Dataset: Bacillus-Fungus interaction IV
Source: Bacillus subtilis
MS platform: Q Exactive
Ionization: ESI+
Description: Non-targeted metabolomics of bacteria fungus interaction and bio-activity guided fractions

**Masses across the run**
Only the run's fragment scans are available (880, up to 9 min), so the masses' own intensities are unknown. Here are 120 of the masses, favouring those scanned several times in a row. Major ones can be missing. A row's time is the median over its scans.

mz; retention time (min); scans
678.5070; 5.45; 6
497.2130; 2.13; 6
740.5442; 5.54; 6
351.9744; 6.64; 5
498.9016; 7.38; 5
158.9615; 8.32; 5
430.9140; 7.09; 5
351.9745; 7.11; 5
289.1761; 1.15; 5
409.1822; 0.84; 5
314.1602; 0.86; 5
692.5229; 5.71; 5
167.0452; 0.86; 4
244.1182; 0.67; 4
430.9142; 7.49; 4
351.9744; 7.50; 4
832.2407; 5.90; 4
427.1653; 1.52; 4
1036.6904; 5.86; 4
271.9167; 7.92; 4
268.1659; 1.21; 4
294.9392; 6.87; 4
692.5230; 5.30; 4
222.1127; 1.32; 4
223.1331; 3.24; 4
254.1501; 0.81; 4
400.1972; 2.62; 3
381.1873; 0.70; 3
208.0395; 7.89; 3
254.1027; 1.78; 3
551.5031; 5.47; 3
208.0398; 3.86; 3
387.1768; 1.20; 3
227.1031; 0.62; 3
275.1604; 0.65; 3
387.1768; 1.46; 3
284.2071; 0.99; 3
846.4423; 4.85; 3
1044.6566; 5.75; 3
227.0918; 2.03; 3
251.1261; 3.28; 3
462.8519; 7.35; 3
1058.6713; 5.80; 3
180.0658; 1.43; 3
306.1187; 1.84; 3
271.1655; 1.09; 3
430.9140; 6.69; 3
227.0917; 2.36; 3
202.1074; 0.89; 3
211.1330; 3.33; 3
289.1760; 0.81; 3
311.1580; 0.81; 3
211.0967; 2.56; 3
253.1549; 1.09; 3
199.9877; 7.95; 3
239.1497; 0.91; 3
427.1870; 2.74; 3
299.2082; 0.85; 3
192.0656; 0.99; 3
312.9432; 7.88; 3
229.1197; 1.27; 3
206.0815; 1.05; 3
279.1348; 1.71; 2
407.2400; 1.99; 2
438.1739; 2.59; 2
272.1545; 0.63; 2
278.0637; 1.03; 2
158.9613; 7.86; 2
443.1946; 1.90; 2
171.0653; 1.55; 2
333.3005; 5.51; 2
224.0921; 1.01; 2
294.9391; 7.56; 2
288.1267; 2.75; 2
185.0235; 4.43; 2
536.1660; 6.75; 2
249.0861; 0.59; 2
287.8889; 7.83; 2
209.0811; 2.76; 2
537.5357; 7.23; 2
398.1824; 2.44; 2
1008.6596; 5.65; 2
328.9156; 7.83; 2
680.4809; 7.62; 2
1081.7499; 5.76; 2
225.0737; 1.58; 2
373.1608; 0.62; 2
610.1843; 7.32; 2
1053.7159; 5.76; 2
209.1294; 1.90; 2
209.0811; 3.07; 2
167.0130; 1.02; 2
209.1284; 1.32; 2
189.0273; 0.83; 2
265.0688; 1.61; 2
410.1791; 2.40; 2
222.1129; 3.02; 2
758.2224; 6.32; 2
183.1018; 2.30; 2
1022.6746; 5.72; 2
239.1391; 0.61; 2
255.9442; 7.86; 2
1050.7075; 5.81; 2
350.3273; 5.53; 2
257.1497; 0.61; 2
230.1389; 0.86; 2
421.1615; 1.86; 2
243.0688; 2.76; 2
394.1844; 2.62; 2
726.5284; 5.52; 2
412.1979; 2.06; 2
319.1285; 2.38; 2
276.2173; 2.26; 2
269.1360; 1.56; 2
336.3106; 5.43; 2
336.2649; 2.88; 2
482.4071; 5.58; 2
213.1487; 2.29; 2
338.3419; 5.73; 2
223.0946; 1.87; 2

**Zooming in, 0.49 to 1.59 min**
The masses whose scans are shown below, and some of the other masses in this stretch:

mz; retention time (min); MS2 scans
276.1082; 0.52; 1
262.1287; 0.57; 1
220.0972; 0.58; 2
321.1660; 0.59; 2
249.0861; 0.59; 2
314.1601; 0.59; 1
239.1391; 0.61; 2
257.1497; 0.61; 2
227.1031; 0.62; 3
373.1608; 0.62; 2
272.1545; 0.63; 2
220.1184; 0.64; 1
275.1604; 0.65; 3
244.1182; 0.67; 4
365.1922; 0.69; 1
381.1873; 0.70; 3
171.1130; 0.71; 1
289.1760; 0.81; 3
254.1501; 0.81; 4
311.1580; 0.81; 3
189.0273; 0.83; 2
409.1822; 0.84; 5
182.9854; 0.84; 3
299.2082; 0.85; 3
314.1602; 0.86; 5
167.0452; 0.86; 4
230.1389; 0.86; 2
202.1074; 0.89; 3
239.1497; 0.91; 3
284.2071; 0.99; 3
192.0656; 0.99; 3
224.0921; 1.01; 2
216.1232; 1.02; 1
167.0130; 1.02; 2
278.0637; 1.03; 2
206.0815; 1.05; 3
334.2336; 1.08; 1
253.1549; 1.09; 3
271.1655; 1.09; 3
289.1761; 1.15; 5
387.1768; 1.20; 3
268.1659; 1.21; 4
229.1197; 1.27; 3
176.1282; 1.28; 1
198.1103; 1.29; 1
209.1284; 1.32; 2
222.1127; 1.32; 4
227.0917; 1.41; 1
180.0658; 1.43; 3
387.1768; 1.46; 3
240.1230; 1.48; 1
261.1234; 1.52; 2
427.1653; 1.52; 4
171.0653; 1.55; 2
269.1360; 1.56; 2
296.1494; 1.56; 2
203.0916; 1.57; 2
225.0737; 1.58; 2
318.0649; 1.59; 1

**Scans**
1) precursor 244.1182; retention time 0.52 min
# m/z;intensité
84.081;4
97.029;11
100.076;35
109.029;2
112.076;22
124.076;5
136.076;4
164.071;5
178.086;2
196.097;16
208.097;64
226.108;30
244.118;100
Composition C11H18NO5+; not identified further. Likely class: Organooxygen compounds.
Peaks: 244.118 precursor; 226.108 C11H16NO4+ (H2O lost); 208.097 C11H14NO3+ (2 H2O lost); 196.097 C10H14NO3+ (CH4O2 lost); 164.071 C9H10NO2+; 136.076 C8H10NO+; 124.076 C7H10NO+; 112.076 C6H10NO+; 100.076 C5H10NO+; 97.029 C5H5O2+; 84.081 C5H10N+

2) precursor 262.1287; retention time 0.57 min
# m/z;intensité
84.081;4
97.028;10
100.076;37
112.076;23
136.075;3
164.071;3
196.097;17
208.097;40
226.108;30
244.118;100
C11H20NO6+; most likely C11H19NO6 as [M+H]+. No structure assigned. Likely class: Organooxygen compounds.
Peaks: 244.118 C11H18NO5+ (H2O lost); 226.108 C11H16NO4+ (2 H2O lost); 208.097 C11H14NO3+ (3 H2O lost); 196.097 C10H14NO3+; 112.076 C6H10NO+; 100.076 C5H10NO+; 97.028 C5H5O2+; 84.081 C5H10N+
Candidates for C11H19NO6 [M+H]+, with the chance of each: O=C1CCCCN1CC1(O)OC(CO)C(O)C1O (in silico), p=0.12; CC1CCC(=O)N1CC1(O)OCC(O)C(O)C1O, p=0.07; O=C1CCCCN1CC1(O)OCC(O)C(O)C1O (in silico), p=0.05; O=C1CCCCN1C1OC(CO)C(O)C(O)C1O, p=0.05; none of these, p=0.71

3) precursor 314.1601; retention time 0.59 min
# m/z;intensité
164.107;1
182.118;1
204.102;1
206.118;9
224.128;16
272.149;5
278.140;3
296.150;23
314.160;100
C15H24NO6+; most likely C15H23NO6 as [M+H]+. No structure assigned.
Peaks: 314.160 precursor; 296.150 C15H22NO5+ (H2O lost); 278.140 C15H20NO4+ (2 H2O lost); 272.149 C13H22NO5+ (C2H2O lost); 224.128 C12H18NO3+ (C3H6O3 lost); 206.118 C12H16NO2+; 204.102 C12H14NO2+; 182.118 C10H16NO2+

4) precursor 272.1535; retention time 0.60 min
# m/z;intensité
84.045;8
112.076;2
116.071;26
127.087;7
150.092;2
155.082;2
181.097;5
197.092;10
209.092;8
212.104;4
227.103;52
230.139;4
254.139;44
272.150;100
Low-mass fragments fit 127.087 C6H11N2O+, 84.045 C4H6NO+. Commonly read as 84.045 (glutamate or glutamine fragment), though other structures fit.

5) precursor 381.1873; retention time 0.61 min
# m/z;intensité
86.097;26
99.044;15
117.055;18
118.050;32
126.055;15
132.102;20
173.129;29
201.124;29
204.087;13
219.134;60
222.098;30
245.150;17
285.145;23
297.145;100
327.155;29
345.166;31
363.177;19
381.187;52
C15H29N2O9+; most likely C15H28N2O9 as [M+H]+. No structure assigned. Likely class: Carboxylic acids and derivatives.
Peaks: 381.187 precursor; 363.177 C15H27N2O8+ (H2O lost); 345.166 C15H25N2O7+ (2 H2O lost); 327.155 C15H23N2O6+ (3 H2O lost); 297.145 C14H21N2O5+; 285.145 C13H21N2O5+; 245.150 C11H21N2O4+; 222.098 C8H16NO6+; 219.134 C9H19N2O4+; 204.087 C8H14NO5+; 201.124 C9H17N2O3+; 173.129 C8H17N2O2+; 132.102 C6H14NO2+; 126.055 C6H8NO2+; 118.050 C4H8NO3+; 117.055 C5H9O3+; 99.044 C5H7O2+; 86.097 C5H12N+
Candidates for C15H28N2O9 [M+H]+, with the chance of each: CC(C)CC(NC(=O)C(CO)NCC(=O)C(O)C(O)C(O)CO)C(=O)O (in silico), p=0.10; none of these, p=0.90

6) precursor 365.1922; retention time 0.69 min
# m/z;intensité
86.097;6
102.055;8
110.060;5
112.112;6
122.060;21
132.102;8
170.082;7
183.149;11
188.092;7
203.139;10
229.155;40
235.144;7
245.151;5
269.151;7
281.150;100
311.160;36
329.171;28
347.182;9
C15H29N2O8+; most likely C15H28N2O8 as [M+H]+. No structure assigned. Likely class: Carboxylic acids and derivatives.
Peaks: 347.182 C15H27N2O7+ (H2O lost); 329.171 C15H25N2O6+ (2 H2O lost); 311.160 C15H23N2O5+ (3 H2O lost); 281.150 C14H21N2O4+; 269.151 C13H21N2O4+; 245.151 C11H21N2O4+; 235.144 C13H19N2O2+; 229.155 C11H21N2O3+; 203.139 C9H19N2O3+; 188.092 C8H14NO4+; 183.149 C10H19N2O+; 170.082 C8H12NO3+; 132.102 C6H14NO2+; 122.060 C7H8NO+; 112.112 C7H14N+; 110.060 C6H8NO+; 102.055 C4H8NO2+; 86.097 C5H12N+

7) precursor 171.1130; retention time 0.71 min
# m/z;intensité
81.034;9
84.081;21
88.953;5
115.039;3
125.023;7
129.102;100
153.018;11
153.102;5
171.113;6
C8H15N2O2+; most likely C8H14N2O2 as [M+H]+. No structure assigned. Likely class: Carboxylic acids and derivatives.
Peaks: 171.113 precursor; 153.102 C8H13N2O+ (H2O lost); 129.102 C6H13N2O+ (C2H2O lost); 84.081 C5H10N+ (C3H5NO2 lost); 81.034 C5H5O+ (C3H10N2O lost)
Candidates, with the chance of each: N-(2-oxoazepan-3-yl)acetamide, CC(=O)NC1CCCCNC1=O as [M+H]+, p=0.35; N-[(3R)-1-methyl-2-oxopiperidin-3-yl]acetamide, CC(=O)NC1CCCN(C)C1=O as [M+H]+, p=0.13; N-alpha-acetyllysine, CC(=O)NC(CCCCN)C(=O)O as [M+H-H2O]+, p=0.07; none of these, p=0.45

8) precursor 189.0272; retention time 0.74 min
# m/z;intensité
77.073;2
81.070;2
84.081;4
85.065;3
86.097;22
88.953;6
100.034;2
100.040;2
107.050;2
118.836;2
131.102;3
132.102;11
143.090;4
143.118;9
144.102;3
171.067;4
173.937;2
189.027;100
Composition C7H6N2NaO3+; not identified further. Another ion of the same compound would help confirm this.

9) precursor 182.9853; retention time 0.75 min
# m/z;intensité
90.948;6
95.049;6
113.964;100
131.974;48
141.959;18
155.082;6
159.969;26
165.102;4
Likely inorganic or metal-containing ion.

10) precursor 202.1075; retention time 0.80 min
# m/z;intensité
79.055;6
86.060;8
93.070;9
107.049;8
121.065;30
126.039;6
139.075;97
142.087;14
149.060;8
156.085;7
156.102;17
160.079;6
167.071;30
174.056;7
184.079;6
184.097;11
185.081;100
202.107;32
Composition C9H16NO4+; not identified further.
Peaks: 202.107 precursor; 185.081 C9H13O4+ (NH3 lost); 184.097 C9H14NO3+ (H2O lost); 167.071 C9H11O3+ (H2O + NH3 lost); 156.102 C8H14NO2+ (CH2O2 lost); 149.060 C9H9O2+ (2 H2O + NH3 lost); 139.075 C8H11O2+ (CH5NO2 lost); 121.065 C8H9O+; 107.049 C7H7O+; 93.070 C7H9+; 79.055 C6H7+

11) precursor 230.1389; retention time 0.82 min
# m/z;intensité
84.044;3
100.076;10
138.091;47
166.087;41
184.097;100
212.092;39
C11H20NO4+; most likely C11H19NO4 as [M+H]+. No structure assigned.
Peaks: 184.097 C9H14NO3+ (C2H6O lost); 166.087 C9H12NO2+; 138.091 C8H12NO+ (C3H8O3 lost); 100.076 C5H10NO+

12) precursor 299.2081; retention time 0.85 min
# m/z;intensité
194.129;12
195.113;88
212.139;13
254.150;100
Best ion formula, uncertain: C14H27N4O3+.
Peaks: 254.150 C12H20N3O3+ (C2H7N lost); 212.139 C10H18N3O2+ (C4H9NO lost); 195.113 C10H15N2O2+; 194.129 C10H16N3O+

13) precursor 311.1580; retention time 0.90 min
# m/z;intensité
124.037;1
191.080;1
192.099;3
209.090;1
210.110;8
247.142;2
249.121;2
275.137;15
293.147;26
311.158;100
Best ion formula, uncertain: C13H24N2NaO5+.
Peaks: 311.158 precursor; 293.147 C13H22N2NaO4+ (H2O lost); 249.121 C11H18N2NaO3+ (C2H6O2 lost); 247.142 C12H20N2NaO2+ (CH2O2 + H2O lost); 210.110 C9H17NNaO3+; 192.099 C9H15NNaO2+; 124.037 C4H7NNaO2+

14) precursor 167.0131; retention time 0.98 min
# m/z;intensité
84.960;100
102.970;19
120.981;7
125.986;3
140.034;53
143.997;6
Reads as calcium adduct ion (CaC5H7N2O2+). This scan alone may not settle the call.

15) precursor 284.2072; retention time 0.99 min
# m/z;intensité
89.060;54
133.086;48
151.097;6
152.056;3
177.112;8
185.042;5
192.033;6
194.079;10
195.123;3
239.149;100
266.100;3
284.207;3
Tentatively 3,6,9,12,15-Pentaoxaheptadecan-1-ol, CCOCCOCCOCCOCCOCCO (C12H26O6, [M+NH4]+). Likely class: Organooxygen compounds.
Peaks: 284.207 precursor; 239.149 C10H23O6+ (C2H7N lost); 151.097 C6H15O4+; 133.086 C6H13O3+; 89.060 C4H9O2+
Candidates for C12H26O6 [M+NH4]+, with the chance of each: 3,6,9,12,15-Pentaoxaheptadecan-1-ol, CCOCCOCCOCCOCCOCCO, p=0.53; none of these, p=0.47

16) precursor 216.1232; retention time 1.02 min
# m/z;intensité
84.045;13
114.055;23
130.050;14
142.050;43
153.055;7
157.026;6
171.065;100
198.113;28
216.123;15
C10H18NO4+; most likely C10H17NO4 as [M+H]+. No structure assigned.
Peaks: 216.123 precursor; 198.113 C10H16NO3+ (H2O lost); 171.065 C8H11O4+ (C2H7N lost); 153.055 C8H9O3+; 142.050 C6H8NO3+ (C4H10O lost); 130.050 C5H8NO3+ (C5H10O lost); 114.055 C5H8NO2+; 84.045 C4H6NO+

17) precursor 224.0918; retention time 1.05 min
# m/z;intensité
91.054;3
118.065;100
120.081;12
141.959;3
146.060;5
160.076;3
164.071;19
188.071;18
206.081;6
[M+H]+ of C11H13NO4, probably 2-acetamido-3-hydroxy-3-phenylpropanoic acid, CC(=O)NC(C(=O)O)C(O)c1ccccc1. Likely class: Carboxylic acids and derivatives.
Peaks: 206.081 C11H12NO3+ (H2O lost); 188.071 C11H10NO2+ (2 H2O lost); 164.071 C9H10NO2+ (C2H4O2 lost); 146.060 C9H8NO+ (C2H6O3 lost); 120.081 C8H10N+ phenylalanine immonium; 118.065 C8H8N+
Candidates for C11H13NO4 [M+H]+, with the chance of each: 2-acetamido-3-hydroxy-3-phenylpropanoic acid, CC(=O)NC(C(=O)O)C(O)c1ccccc1, p=0.74; acetyl (2S)-2-amino-3-hydroxy-3-phenylpropanoate, CC(=O)OC(=O)C(N)C(O)c1ccccc1, p=0.03; none of these, p=0.23

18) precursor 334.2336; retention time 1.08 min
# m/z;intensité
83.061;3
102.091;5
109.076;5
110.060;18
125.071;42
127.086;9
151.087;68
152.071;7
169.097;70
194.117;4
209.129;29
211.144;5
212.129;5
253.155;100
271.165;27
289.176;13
Mass differences fit C2H7N to 289.176. Low-mass fragments fit 127.086 C6H11N2O+, 125.071 C6H9N2O+, 110.060 C6H8NO+, 102.091 C5H12NO+. Ranked ion formulas (unconfirmed): C15H32N3O5+, score 0.37.

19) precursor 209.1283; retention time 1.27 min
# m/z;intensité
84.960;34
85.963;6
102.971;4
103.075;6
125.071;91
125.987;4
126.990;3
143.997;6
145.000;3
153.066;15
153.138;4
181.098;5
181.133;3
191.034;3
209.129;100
Composition C11H17N2O2+; not identified further. This scan alone may not settle the call.
Peaks: 209.129 precursor; 181.098 C9H13N2O2+ (C2H4 lost); 153.138 C9H17N2+ (C2O2 lost); 153.066 C7H9N2O2+ (C4H8 lost); 125.071 C6H9N2O+ (C5H8O lost); 103.075 C5H11O2+

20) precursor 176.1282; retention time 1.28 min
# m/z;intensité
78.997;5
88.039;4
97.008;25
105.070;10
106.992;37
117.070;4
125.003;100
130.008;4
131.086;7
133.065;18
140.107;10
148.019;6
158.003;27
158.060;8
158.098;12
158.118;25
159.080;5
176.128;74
C8H18NO3+; most likely C8H17NO3 as [M+H]+. No structure assigned. Much of the strong signal is not assigned to this ion.

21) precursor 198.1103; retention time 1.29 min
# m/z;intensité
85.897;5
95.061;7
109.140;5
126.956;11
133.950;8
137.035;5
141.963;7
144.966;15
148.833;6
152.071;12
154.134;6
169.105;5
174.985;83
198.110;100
Elutes with scan 20, and together they fit one molecule, C8H17NO3, as [M+H]+ there and [M+Na]+ here. So this ion is probably C8H17NNaO3+.

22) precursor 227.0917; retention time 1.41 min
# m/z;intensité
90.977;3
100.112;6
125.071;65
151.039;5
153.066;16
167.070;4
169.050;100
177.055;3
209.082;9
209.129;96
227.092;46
Best ion formula, uncertain: C11H15O5+. Much of the strong signal is not assigned to this ion.

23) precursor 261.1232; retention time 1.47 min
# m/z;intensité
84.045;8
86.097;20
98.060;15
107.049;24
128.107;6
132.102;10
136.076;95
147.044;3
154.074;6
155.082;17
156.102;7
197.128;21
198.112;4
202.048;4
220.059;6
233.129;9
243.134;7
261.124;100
Likely cyclo(tyrosyl-prolyl), O=C1NC(Cc2ccc(O)cc2)C(=O)N2CCCC12 or a close isomer (C14H16N2O3, [M+H]+). Likely class: Carboxylic acids and derivatives.
Peaks: 261.124 precursor; 233.129 C13H17N2O2+ (CO lost); 156.102 C8H14NO2+; 155.082 C7H11N2O2+; 136.076 C8H10NO+; 107.049 C7H7O+; 98.060 C5H8NO+; 86.097 C5H12N+; 84.045 C4H6NO+

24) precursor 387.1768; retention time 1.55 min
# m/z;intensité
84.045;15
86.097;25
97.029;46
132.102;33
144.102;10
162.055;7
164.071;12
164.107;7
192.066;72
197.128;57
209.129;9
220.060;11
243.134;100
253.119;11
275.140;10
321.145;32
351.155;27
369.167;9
Best ion formula, uncertain: C17H27N2O8+.
Peaks: 369.167 C17H25N2O7+ (H2O lost); 351.155 C17H23N2O6+ (2 H2O lost); 321.145 C16H21N2O5+; 275.140 C15H19N2O3+; 253.119 C12H17N2O4+; 243.134 C11H19N2O4+; 209.129 C11H17N2O2+; 197.128 C10H17N2O2+; 192.066 C10H10NO3+; 164.107 C10H14NO+; 164.071 C9H10NO2+; 162.055 C9H8NO2+; 144.102 C7H14NO2+; 132.102 C6H14NO2+; 97.029 C5H5O2+; 86.097 C5H12N+; 84.045 C4H6NO+

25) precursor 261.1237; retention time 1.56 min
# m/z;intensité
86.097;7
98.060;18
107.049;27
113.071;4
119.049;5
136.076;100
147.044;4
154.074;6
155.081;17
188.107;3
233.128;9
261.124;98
[M+H]+ of C14H16N2O3. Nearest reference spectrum cyclo(tyrosyl-prolyl), N12CCCC1C(O)=NC(Cc1ccc(O)cc1)C2=O; the fit is partial, so an isomer is as likely. Class: Carboxylic acids and derivatives.
Peaks: 261.124 precursor; 233.128 C13H17N2O2+ (CO lost); 188.107 C12H14NO+ (C2H3NO2 lost); 155.081 C7H11N2O2+; 147.044 C9H7O2+; 136.076 C8H10NO+; 119.049 C8H7O+; 113.071 C5H9N2O+; 107.049 C7H7O+; 98.060 C5H8NO+

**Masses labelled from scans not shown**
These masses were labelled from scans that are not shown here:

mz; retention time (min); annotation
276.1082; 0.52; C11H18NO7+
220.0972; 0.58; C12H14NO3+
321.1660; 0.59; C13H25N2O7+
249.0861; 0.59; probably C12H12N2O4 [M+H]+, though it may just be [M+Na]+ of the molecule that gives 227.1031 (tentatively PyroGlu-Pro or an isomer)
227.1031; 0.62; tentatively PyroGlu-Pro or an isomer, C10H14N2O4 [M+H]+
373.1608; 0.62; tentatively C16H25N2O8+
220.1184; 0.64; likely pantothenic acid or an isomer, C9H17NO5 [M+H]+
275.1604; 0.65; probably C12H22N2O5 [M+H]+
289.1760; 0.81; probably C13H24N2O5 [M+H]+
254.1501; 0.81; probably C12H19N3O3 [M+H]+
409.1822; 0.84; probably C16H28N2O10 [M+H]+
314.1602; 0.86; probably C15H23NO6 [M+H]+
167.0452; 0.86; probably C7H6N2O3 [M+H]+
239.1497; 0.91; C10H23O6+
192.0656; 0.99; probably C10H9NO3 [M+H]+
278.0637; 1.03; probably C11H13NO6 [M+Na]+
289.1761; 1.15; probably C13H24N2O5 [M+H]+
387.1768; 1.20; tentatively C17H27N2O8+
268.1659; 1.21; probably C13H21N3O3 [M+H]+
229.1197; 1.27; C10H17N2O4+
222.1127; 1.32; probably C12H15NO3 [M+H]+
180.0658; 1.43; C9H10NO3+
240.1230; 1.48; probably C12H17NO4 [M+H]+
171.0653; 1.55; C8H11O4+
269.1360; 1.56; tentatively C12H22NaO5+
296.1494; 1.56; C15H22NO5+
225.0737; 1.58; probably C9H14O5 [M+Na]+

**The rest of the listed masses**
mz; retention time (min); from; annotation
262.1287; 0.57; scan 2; probably C11H19NO6 [M+H]+
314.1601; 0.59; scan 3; probably C15H23NO6 [M+H]+
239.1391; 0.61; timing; probably [M+H-2H2O]+ of the molecule that gives 275.1604 (C12H22N2O5)
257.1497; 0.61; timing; probably [M+H-H2O]+ of the molecule that gives 275.1604 (C12H22N2O5)
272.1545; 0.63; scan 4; not assigned
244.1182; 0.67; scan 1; C11H18NO5+
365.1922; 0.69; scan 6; probably C15H28N2O8 [M+H]+
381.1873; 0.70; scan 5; probably C15H28N2O9 [M+H]+
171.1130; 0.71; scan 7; probably C8H14N2O2 [M+H]+
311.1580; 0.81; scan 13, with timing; probably [M+Na]+ of the molecule that gives 289.1760 (C13H24N2O5)
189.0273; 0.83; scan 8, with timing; probably [M+Na]+ of the molecule that gives 167.0452 (C7H6N2O3)
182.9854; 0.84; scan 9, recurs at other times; probably an inorganic or metal-containing ion (perhaps background, or a peak's tail)
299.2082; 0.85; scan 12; tentatively C14H27N4O3+
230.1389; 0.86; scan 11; probably C11H19NO4 [M+H]+
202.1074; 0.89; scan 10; C9H16NO4+
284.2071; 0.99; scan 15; tentatively 3,6,9,12,15-Pentaoxaheptadecan-1-ol, C12H26O6 [M+NH4]+, usually a lab contaminant
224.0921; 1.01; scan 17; likely 2-acetamido-3-hydroxy-3-phenylpropanoic acid, C11H13NO4 [M+H]+
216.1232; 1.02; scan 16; probably C10H17NO4 [M+H]+
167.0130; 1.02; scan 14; probably a calcium adduct ion
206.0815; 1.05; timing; probably [M+H-H2O]+ of the molecule that gives 224.0921 (likely 2-acetamido-3-hydroxy-3-phenylpropanoic acid)
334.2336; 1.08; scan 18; not assigned
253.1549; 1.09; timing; probably [M+H-2H2O]+ of the molecule that gives 289.1761 (C13H24N2O5)
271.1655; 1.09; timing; probably [M+H-H2O]+ of the molecule that gives 289.1761 (C13H24N2O5)
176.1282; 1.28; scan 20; probably C8H17NO3 [M+H]+ (the spectrum may be mixed)
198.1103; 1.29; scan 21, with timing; probably [M+Na]+ of the molecule that gives 176.1282 (C8H17NO3)
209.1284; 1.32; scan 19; probably C11H17N2O2+
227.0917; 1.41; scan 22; tentatively C11H15O5+ (the spectrum may be mixed)
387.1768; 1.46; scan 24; tentatively C17H27N2O8+
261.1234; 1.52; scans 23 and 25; likely cyclo(tyrosyl-prolyl) or an isomer, C14H16N2O3 [M+H]+
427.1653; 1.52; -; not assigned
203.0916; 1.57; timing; probably [M+H]+ of the molecule that gives 225.0737 (C9H14O5)
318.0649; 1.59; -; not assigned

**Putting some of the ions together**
- At 0.65 min, 3 masses probably come from one molecule, C12H22N2O5: 275.1604 [M+H]+, 257.1497 [M+H-H2O]+ and 239.1391 [M+H-2H2O]+.
- At 0.81 min, 2 masses probably come from one molecule, C13H24N2O5: 289.1760 [M+H]+ and 311.1580 [M+Na]+.
- At 0.86 min, 2 masses probably come from one molecule, C7H6N2O3: 167.0452 [M+H]+ and 189.0273 [M+Na]+.
- At 1.01 min, 2 masses probably come from one molecule, likely 2-acetamido-3-hydroxy-3-phenylpropanoic acid (C11H13NO4): 224.0921 [M+H]+ and 206.0815 [M+H-H2O]+.
- At 1.15 min, 3 masses probably come from one molecule, C13H24N2O5: 289.1761 [M+H]+, 271.1655 [M+H-H2O]+ and 253.1549 [M+H-2H2O]+.
- At 1.28 min, 2 masses probably come from one molecule, C8H17NO3: 176.1282 [M+H]+ and 198.1103 [M+Na]+.
- At 1.58 min, 2 masses probably come from one molecule, C9H14O5: 225.0737 [M+Na]+ and 203.0916 [M+H]+.